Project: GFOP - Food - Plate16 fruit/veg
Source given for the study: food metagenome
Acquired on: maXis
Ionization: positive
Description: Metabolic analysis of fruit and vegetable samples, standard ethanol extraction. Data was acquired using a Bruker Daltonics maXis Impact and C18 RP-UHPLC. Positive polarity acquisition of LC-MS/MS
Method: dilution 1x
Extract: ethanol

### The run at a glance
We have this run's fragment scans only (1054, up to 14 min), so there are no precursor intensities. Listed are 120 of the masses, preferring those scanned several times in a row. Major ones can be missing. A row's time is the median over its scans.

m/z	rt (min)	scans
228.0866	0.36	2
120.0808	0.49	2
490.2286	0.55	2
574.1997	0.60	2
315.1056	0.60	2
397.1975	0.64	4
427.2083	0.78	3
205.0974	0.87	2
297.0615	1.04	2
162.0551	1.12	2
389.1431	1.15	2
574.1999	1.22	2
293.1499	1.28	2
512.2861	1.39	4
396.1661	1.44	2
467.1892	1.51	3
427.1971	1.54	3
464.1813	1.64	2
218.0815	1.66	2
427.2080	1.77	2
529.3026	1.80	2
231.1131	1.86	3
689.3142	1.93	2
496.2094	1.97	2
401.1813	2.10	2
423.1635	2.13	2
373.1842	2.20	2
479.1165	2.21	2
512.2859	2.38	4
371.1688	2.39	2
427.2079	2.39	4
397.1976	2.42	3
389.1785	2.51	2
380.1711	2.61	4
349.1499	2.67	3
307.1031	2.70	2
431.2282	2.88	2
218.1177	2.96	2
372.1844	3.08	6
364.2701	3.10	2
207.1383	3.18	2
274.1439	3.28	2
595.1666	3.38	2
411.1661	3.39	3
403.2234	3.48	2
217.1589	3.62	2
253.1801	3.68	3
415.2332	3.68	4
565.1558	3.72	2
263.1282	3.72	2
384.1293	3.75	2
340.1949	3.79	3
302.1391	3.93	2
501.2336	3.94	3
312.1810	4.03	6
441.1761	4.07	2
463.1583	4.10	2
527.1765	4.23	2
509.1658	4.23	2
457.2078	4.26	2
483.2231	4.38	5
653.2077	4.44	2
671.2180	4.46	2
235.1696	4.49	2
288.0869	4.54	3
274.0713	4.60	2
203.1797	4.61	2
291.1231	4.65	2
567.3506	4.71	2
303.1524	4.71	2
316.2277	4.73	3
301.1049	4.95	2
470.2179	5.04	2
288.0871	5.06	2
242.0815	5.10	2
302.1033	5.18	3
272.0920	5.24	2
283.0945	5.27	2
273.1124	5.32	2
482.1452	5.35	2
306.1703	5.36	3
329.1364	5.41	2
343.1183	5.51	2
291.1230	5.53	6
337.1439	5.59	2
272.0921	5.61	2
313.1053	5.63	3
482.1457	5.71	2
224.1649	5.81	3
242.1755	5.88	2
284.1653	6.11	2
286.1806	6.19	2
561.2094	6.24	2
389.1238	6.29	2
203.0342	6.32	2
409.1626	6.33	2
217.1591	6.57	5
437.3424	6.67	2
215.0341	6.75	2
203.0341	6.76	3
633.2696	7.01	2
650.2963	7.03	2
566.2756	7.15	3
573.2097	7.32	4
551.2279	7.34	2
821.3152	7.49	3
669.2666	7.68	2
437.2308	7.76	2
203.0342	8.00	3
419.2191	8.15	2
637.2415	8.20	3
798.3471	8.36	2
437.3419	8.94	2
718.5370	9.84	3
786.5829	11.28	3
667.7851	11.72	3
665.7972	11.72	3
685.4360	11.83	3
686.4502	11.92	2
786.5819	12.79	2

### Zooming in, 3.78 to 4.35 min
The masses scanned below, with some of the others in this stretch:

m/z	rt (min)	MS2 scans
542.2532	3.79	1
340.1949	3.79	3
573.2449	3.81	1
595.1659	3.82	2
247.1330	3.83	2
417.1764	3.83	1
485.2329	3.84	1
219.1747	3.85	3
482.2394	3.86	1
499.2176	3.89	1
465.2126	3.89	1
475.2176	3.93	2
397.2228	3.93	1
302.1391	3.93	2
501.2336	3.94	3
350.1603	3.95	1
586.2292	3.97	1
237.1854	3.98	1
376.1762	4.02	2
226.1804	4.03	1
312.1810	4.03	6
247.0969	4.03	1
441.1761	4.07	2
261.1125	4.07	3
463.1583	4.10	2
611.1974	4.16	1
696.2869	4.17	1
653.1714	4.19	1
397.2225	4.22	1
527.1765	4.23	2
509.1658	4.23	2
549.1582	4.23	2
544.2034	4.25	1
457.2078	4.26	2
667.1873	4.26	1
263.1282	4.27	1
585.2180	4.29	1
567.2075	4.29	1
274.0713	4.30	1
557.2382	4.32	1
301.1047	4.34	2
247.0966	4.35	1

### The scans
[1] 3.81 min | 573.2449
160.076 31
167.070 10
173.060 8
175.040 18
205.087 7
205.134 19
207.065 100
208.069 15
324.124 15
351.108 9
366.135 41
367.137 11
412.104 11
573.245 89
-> Likely formula C29H36N2O10 ([M+H]+, ion C29H37N2O10+). Estimated probability 0.74.
Peak formulas, by exact mass: 160.076 C10H10NO+ | 167.070 C9H11O3+ | 173.060 C11H9O2+ | 175.040 C10H7O3+ | 205.134 C12H17N2O+ | 207.065 C11H11O4+ | 324.124 C19H18NO4+ | 351.108 C17H19O8+ | 366.135 C21H20NO5+ | 412.104 C21H18NO8+ | 573.245 C29H37N2O10+ precursor

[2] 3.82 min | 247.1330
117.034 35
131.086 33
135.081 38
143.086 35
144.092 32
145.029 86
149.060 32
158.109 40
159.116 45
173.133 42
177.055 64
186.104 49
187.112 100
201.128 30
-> Composition C15H19O3+; not identified further. Estimated probability 0.99.
Peak formulas, by exact mass: 117.034 C8H5O+ | 131.086 C10H11+ | 135.081 C9H11O+ | 143.086 C11H11+ | 145.029 C9H5O2+ | 149.060 C9H9O2+ (loss of C6H10O) | 158.109 C12H14+• | 159.116 C12H15+ (loss of C3H4O3) | 173.133 C13H17+ (loss of C2H2O3) | 177.055 C10H9O3+ (loss of C5H10) | 186.104 C13H14O+• | 187.112 C13H15O+ (loss of C2H4O2) | 201.128 C14H17O+ (loss of CH2O2)

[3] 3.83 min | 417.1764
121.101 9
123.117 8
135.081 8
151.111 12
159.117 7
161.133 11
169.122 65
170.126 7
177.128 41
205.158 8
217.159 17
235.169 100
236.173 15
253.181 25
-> Tentative formulas, best first: C19H29O10+, score 0.88. The first would be C19H28O10 as [M+H]+. Under C19H29O10+: assigned product ions: 253.181 C15H25O3+, 235.169 C15H23O2+, 217.159 C15H21O+, 205.158 C14H21O+, 177.128 C12H17O+, 169.122 C10H17O2+, 161.133 C12H17+, 159.117 C12H15+, 151.111 C10H15O+, 135.081 C9H11O+, 123.117 C9H15+, 121.101 C9H13+.

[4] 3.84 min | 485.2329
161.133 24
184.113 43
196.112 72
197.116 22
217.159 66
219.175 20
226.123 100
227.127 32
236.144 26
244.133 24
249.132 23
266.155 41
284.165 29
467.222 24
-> Neutral losses: H2O to 467.222. By mass alone: 161.133 C12H17+.

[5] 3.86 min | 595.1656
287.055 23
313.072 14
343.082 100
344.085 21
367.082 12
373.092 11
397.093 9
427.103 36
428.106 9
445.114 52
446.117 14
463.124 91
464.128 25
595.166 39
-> Composition C27H31O15+; not identified further. Estimated probability 1.00. Likely class: Flavonoids.
Peak formulas, by exact mass: 287.055 C15H11O6+ | 313.072 C17H13O6+ | 343.082 C18H15O7+ | 367.082 C20H15O7+ | 373.092 C19H17O8+ | 397.093 C21H17O8+ | 427.103 C22H19O9+ | 445.114 C22H21O10+ | 463.124 C22H23O11+ | 595.166 C27H31O15+ precursor

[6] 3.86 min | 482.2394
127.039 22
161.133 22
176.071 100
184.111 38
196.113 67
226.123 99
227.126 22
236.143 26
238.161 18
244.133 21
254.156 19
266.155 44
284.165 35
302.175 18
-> Neutral losses: C6H12O6 to 302.175.

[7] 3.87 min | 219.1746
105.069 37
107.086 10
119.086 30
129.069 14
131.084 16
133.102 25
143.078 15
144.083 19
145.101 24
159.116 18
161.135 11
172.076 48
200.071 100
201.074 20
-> Composition C15H23O+; not identified further. Some main peaks are unassigned, so the spectrum may be mixed.

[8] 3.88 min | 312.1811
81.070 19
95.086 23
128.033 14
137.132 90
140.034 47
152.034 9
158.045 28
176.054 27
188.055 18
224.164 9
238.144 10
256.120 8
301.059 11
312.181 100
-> Likely formula C16H25NO5 ([M+H]+, ion C16H26NO5+). Estimated probability 0.73.
Peak formulas, by exact mass: 81.070 C6H9+ | 95.086 C7H11+ | 137.132 C10H17+ | 140.034 C6H6NO3+ | 152.034 C7H6NO3+ | 158.045 C6H8NO4+ | 176.054 C6H10NO5+ | 188.055 C7H10NO5+ | 224.164 C13H22NO2+ (loss of C3H4O3) | 238.144 C13H20NO3+ (loss of C3H6O2) | 312.181 C16H26NO5+ precursor

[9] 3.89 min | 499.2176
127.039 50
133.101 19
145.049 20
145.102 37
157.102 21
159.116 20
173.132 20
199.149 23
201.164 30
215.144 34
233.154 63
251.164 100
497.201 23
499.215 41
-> Likely formula C24H34O11 ([M+H]+, ion C24H35O11+). Estimated probability 0.73.
Peak formulas, by exact mass: 127.039 C6H7O3+ | 133.101 C10H13+ | 145.049 C6H9O4+ | 145.102 C11H13+ | 157.102 C12H13+ | 159.116 C12H15+ | 173.132 C13H17+ | 199.149 C15H19+ | 201.164 C15H21+ | 215.144 C15H19O+ | 233.154 C15H21O2+ | 251.164 C15H23O3+ | 499.215 C24H35O11+ precursor

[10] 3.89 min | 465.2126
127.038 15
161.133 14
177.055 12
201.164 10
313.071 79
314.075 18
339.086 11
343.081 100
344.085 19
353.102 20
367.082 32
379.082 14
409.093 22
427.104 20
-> Unknown.

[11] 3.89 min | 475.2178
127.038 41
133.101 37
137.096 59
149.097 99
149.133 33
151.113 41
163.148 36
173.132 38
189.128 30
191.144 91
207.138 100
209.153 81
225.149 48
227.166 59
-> Likely formula C22H34O11 ([M+H]+, ion C22H35O11+). Estimated probability 0.78.
Peak formulas, by exact mass: 127.038 C6H7O3+ | 133.101 C10H13+ | 137.096 C9H13O+ | 149.097 C10H13O+ | 149.133 C11H17+ | 151.113 C10H15O+ | 163.148 C12H19+ | 173.132 C13H17+ | 189.128 C13H17O+ | 207.138 C13H19O2+ | 209.153 C13H21O2+ | 225.149 C13H21O3+

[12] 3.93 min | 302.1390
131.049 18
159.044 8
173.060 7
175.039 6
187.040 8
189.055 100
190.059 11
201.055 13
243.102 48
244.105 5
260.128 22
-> Composition C17H20NO4+; not identified further. Estimated probability 1.00.
Peak formulas, by exact mass: 131.049 C9H7O+ | 159.044 C10H7O2+ | 173.060 C11H9O2+ | 175.039 C10H7O3+ | 187.040 C11H7O3+ | 189.055 C11H9O3+ | 201.055 C12H9O3+ | 243.102 C15H15O3+ (loss of C2H5NO) | 260.128 C15H18NO3+ (loss of C2H2O)

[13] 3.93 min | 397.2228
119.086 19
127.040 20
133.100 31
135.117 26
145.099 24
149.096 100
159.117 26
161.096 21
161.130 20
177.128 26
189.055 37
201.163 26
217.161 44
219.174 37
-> Best ion formula, uncertain: C21H33O7+. Estimated probability 0.53.
Peak formulas, by exact mass: 119.086 C9H11+ | 127.040 C6H7O3+ | 135.117 C10H15+ | 149.096 C10H13O+ | 159.117 C12H15+ | 161.096 C11H13O+ | 177.128 C12H17O+ | 189.055 C11H9O3+ | 201.163 C15H21+ | 219.174 C15H23O+

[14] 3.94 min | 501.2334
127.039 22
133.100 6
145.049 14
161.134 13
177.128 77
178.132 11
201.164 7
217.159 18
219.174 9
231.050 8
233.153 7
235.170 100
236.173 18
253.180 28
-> Likely formula C24H36O11 ([M+H]+, ion C24H37O11+). Estimated probability 0.93.
Peak formulas, by exact mass: 127.039 C6H7O3+ | 133.100 C10H13+ | 145.049 C6H9O4+ | 177.128 C12H17O+ | 201.164 C15H21+ | 217.159 C15H21O+ | 219.174 C15H23O+ | 231.050 C9H11O7+ | 233.153 C15H21O2+ | 235.170 C15H23O2+ | 253.180 C15H25O3+

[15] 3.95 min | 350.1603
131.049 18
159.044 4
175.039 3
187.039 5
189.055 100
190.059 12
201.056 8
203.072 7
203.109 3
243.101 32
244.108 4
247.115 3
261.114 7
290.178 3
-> Composition C18H24NO6+; not identified further. Estimated probability 0.99.
Peak formulas, by exact mass: 131.049 C9H7O+ | 159.044 C10H7O2+ | 187.039 C11H7O3+ | 189.055 C11H9O3+ | 243.101 C15H15O3+

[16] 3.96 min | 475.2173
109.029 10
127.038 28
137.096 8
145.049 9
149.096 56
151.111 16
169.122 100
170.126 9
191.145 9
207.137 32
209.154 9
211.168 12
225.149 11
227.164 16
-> Composition C22H35O11+; not identified further. Estimated probability 0.92.
Peak formulas, by exact mass: 109.029 C6H5O2+ | 127.038 C6H7O3+ | 137.096 C9H13O+ | 145.049 C6H9O4+ | 149.096 C10H13O+ | 151.111 C10H15O+ | 169.122 C10H17O2+ | 207.137 C13H19O2+ | 209.154 C13H21O2+ | 211.168 C13H23O2+ | 225.149 C13H21O3+ | 227.164 C13H23O3+

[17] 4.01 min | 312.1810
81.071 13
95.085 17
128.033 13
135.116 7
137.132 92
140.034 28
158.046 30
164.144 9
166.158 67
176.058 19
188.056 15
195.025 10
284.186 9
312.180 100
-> Neutral losses: CO to 284.186. By mass alone: 164.144 C11H18N+, 140.034 C6H6NO3+, 95.085 C7H11+.

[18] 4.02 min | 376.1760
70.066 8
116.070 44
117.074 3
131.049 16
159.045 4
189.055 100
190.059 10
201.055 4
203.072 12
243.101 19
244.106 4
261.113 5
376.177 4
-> Likely formula C20H25NO6 ([M+H]+, ion C20H26NO6+). Estimated probability 0.97. Likely class: Coumarins and derivatives.
Peak formulas, by exact mass: 70.066 C4H8N+ | 116.070 C5H10NO2+ | 131.049 C9H7O+ | 189.055 C11H9O3+ | 243.101 C15H15O3+ | 376.177 C20H26NO6+ precursor

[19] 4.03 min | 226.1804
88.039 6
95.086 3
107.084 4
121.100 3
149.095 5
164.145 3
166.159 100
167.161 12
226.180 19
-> Best ion formula, uncertain: C13H24NO2+. This spectrum alone may not be enough to confirm it. Estimated probability 0.75.
Peak formulas, by exact mass: 88.039 C3H6NO2+ | 166.159 C11H20N+ (loss of C2H4O2) | 226.180 C13H24NO2+ precursor

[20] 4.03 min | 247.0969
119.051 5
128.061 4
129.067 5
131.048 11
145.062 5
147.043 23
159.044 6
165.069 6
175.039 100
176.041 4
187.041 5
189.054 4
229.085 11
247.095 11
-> Likely formula C14H14O4 ([M+H]+, ion C14H15O4+). This scan alone may not settle the call. Estimated probability 0.92.
Peak formulas, by exact mass: 159.044 C10H7O2+ (loss of C4H8O2) | 165.069 C13H9+ | 175.039 C10H7O3+ (loss of C4H8O) | 189.054 C11H9O3+ (loss of C3H6O) | 247.095 C14H15O4+ precursor
Structure candidates for C14H14O4 [M+H]+, most likely first: CC1(C)Oc2ccc3ccc(=O)oc3c2CC1O: 0.25 | columbianetin, CC(C)(O)C1Cc2c(ccc3ccc(=O)oc23)O1: 0.13 | CC1(CO)CCc2c(ccc3ccc(=O)oc23)O1: 0.09 | CC(CO)C1Cc2c(ccc3ccc(=O)oc23)O1 (in silico): 0.07 | CC1(C)OC1Cc1c(O)ccc2ccc(=O)oc12: 0.03 | other: 0.43

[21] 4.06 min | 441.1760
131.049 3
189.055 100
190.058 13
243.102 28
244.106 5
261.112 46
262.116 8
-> Likely formula C21H28O10 ([M+H]+, ion C21H29O10+). Estimated probability 0.99.
Peak formulas, by exact mass: 189.055 C11H9O3+ | 243.102 C15H15O3+ | 261.112 C15H17O4+
Structure candidates for C21H28O10 [M+H]+, most likely first: COc1ccc2ccc(=O)oc2c1CC(O)C(C)(C)OC1OC(CO)C(O)C(O)C1O: 0.33 | other: 0.67

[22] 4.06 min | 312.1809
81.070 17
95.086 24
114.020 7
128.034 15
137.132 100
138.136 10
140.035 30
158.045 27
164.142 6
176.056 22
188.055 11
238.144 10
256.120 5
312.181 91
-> Likely formula C16H25NO5 ([M+H]+, ion C16H26NO5+). Estimated probability 0.76.
Peak formulas, by exact mass: 81.070 C6H9+ | 95.086 C7H11+ | 128.034 C5H6NO3+ | 137.132 C10H17+ | 140.035 C6H6NO3+ | 158.045 C6H8NO4+ | 176.056 C6H10NO5+ | 188.055 C7H10NO5+ | 238.144 C13H20NO3+ (loss of C3H6O2) | 312.181 C16H26NO5+ precursor

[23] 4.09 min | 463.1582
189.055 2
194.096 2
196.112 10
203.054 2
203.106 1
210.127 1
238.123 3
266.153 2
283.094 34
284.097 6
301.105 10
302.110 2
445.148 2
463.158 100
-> Elutes with scan 21, and together they fit one molecule, C21H28O10, as [M+H]+ there and [M+Na]+ here. The ion is then C21H28NaO10+.
Peak formulas, by exact mass: 189.055 C11H9O3+ | 203.054 C8H11O6+ | 203.106 C13H15O2+ | 283.094 C15H16NaO4+ | 301.105 C15H18NaO5+ | 445.148 C21H26NaO9+ (loss of H2O) | 463.158 C21H28NaO10+ precursor
Structure candidates for C21H28O10 [M+Na]+, most likely first: COc1ccc2ccc(=O)oc2c1CC(O)C(C)(C)OC1OC(CO)C(O)C(O)C1O: 0.17 | other: 0.83

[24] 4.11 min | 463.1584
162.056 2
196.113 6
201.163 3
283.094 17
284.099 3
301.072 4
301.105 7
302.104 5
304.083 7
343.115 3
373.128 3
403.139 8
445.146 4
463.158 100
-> Comes out with scan 21, and the two masses fit one molecule, C21H28O10, as [M+H]+ there and [M+Na]+ here. So this ion is probably C21H28NaO10+.
Peak formulas, by exact mass: 201.163 C15H21+ | 283.094 C15H16NaO4+ | 301.105 C15H18NaO5+ | 343.115 C17H20NaO6+ | 373.128 C20H21O7+ | 403.139 C21H23O8+ | 445.146 C21H26NaO9+ (loss of H2O) | 463.158 C21H28NaO10+ precursor
Structure candidates for C21H28O10 [M+Na]+, most likely first: COc1ccc2ccc(=O)oc2c1CC(O)C(C)(C)OC1OC(CO)C(O)C(O)C1O: 0.14 | other: 0.86

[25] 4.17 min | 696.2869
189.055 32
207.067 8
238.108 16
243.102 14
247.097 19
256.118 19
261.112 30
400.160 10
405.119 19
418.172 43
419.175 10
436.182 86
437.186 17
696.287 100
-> Likely formula C33H45NO15 ([M+H]+, ion C33H46NO15+). Estimated probability 0.73.
Peak formulas, by exact mass: 189.055 C11H9O3+ | 238.108 C12H16NO4+ | 243.102 C15H15O3+ | 247.097 C14H15O4+ | 256.118 C12H18NO5+ | 261.112 C15H17O4+ | 400.160 C18H26NO9+ | 405.119 C20H21O9+ | 418.172 C18H28NO10+ | 436.182 C18H30NO11+ | 696.287 C33H46NO15+ precursor

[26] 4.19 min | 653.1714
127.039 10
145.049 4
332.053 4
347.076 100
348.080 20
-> Composition C29H33O17+; not identified further. Estimated probability 1.00.
Peak formulas, by exact mass: 127.039 C6H7O3+ | 347.076 C17H15O8+

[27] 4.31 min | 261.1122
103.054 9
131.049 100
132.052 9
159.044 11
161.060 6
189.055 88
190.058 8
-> Composition C15H17O4+; not identified further. Estimated probability 1.00. Likely class: Coumarins and derivatives. May be an in-source fragment.
Peak formulas, by exact mass: 103.054 C8H7+ | 131.049 C9H7O+ | 159.044 C10H7O2+ | 161.060 C10H9O2+ | 189.055 C11H9O3+ (loss of C4H8O)

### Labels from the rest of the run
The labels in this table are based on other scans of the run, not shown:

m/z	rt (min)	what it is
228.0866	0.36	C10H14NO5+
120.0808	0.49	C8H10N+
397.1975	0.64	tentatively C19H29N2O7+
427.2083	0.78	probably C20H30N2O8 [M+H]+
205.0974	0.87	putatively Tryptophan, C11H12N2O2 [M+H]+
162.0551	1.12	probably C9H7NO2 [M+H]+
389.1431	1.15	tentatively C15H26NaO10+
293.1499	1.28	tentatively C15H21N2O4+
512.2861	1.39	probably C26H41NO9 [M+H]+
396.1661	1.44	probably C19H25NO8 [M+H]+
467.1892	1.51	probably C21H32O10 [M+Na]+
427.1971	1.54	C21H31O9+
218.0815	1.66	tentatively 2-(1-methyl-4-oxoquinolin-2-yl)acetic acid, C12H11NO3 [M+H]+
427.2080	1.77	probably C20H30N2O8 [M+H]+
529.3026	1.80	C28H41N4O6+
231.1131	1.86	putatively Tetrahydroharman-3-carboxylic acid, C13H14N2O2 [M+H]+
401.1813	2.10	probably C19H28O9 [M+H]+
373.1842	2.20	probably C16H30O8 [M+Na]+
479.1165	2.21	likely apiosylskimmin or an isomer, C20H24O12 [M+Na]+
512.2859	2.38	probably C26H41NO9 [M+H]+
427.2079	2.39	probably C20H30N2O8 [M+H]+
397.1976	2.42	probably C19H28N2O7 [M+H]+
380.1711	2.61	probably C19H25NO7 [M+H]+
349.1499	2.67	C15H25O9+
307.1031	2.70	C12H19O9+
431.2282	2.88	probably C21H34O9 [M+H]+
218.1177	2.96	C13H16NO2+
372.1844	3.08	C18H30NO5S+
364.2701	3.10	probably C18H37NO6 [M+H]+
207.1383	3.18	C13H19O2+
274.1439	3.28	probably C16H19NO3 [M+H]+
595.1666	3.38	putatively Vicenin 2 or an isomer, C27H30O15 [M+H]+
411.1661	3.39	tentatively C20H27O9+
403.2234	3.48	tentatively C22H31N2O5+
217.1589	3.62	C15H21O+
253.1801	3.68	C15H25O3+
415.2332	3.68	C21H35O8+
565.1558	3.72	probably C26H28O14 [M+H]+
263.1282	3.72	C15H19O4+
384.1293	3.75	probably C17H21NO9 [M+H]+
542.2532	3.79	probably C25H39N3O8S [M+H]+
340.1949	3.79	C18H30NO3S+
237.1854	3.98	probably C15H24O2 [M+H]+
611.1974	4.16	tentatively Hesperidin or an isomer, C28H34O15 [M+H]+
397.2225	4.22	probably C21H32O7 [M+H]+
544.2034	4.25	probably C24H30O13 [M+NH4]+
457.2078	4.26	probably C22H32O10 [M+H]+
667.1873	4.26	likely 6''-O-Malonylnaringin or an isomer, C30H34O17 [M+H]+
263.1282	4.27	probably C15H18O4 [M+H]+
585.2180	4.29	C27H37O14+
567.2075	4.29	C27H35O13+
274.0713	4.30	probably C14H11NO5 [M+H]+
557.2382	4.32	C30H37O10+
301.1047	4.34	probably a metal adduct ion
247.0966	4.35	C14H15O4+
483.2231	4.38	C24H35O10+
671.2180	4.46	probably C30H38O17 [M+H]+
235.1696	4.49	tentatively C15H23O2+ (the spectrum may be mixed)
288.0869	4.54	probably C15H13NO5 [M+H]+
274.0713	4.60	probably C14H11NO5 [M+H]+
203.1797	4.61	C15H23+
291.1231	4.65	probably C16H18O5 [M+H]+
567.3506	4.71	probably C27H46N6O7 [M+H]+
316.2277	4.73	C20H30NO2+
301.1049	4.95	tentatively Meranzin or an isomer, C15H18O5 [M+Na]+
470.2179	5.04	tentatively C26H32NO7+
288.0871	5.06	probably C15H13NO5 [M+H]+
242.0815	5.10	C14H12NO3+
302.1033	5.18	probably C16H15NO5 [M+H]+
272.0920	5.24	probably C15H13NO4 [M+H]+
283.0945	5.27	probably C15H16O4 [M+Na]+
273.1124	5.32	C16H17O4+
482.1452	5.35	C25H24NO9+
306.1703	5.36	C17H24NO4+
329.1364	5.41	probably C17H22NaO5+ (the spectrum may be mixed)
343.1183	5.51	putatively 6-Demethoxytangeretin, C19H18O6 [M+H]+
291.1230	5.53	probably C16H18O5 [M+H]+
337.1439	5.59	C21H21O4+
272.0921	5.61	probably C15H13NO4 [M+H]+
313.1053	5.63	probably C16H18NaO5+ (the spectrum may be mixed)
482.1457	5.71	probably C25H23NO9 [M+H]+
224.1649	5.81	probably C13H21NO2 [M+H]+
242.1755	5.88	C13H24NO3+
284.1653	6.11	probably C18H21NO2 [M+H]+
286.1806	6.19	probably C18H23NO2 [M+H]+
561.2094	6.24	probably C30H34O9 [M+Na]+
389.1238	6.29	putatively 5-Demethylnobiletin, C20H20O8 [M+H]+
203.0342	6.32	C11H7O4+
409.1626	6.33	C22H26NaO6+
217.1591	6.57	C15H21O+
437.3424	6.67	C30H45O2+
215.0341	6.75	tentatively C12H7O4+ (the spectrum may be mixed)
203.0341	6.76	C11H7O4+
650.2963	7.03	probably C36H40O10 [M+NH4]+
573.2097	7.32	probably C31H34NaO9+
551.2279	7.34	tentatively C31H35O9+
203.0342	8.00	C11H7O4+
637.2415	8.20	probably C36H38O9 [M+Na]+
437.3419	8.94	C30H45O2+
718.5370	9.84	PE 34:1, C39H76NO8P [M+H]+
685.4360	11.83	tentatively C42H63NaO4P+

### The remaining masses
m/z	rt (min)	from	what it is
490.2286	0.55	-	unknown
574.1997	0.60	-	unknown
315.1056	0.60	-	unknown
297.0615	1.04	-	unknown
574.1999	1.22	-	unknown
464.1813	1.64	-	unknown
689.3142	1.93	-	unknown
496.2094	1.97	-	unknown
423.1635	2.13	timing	probably [M+Na]+ of the molecule that gives 401.1813 (C19H28O9)
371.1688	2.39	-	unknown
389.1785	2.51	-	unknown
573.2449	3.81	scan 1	probably C29H36N2O10 [M+H]+
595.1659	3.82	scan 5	C27H31O15+
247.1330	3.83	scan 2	C15H19O3+
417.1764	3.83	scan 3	unknown
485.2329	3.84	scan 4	unknown
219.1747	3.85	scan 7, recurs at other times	probably C15H23O+ (the spectrum may be mixed) (perhaps background, or a peak's tail)
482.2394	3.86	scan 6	unknown
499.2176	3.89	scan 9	probably C24H34O11 [M+H]+
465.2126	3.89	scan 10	unknown
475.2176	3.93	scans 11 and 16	probably C22H34O11 [M+H]+
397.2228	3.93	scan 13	tentatively C21H33O7+
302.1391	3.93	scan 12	C17H20NO4+
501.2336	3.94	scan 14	probably C24H36O11 [M+H]+
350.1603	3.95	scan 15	C18H24NO6+
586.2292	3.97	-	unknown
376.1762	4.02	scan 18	probably C20H25NO6 [M+H]+
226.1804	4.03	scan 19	tentatively C13H24NO2+
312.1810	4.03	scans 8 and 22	probably C16H25NO5 [M+H]+
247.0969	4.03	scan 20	probably C14H14O4 [M+H]+
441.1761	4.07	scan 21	probably C21H28O10 [M+H]+
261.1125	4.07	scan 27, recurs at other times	C15H17O4+ (perhaps background, or a peak's tail)
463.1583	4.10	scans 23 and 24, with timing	probably [M+Na]+ of the molecule that gives 441.1761 (C21H28O10)
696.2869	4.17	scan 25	probably C33H45NO15 [M+H]+
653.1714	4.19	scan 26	C29H33O17+
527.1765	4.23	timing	probably [M+H]+ of the molecule that gives 544.2034 (C24H30O13)
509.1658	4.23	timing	probably [M+H-H2O]+ of the molecule that gives 544.2034 (C24H30O13)
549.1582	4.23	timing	probably [M+Na]+ of the molecule that gives 544.2034 (C24H30O13)
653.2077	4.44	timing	probably [M+H-H2O]+ of the molecule that gives 671.2180 (C30H38O17)
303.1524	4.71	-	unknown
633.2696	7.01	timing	probably [M+H]+ of the molecule that gives 650.2963 (C36H40O10)
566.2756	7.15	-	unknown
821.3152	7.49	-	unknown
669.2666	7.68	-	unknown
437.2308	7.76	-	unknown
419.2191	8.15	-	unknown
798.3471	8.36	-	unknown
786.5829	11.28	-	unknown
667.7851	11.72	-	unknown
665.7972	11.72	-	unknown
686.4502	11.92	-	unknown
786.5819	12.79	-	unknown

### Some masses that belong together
- At 2.10 min, 2 masses probably come from one molecule, C19H28O9: 401.1813 [M+H]+ and 423.1635 [M+Na]+.
- At 4.07 min, 2 masses probably come from one molecule, C21H28O10: 441.1761 [M+H]+ and 463.1583 [M+Na]+.
- At 4.25 min, 4 masses probably come from one molecule, C24H30O13: 544.2034 [M+NH4]+, 527.1765 [M+H]+, 549.1582 [M+Na]+ and 509.1658 [M+H-H2O]+.
- At 4.46 min, 2 masses probably come from one molecule, C30H38O17: 671.2180 [M+H]+ and 653.2077 [M+H-H2O]+.
- At 7.03 min, 2 masses probably come from one molecule, C36H40O10: 650.2963 [M+NH4]+ and 633.2696 [M+H]+.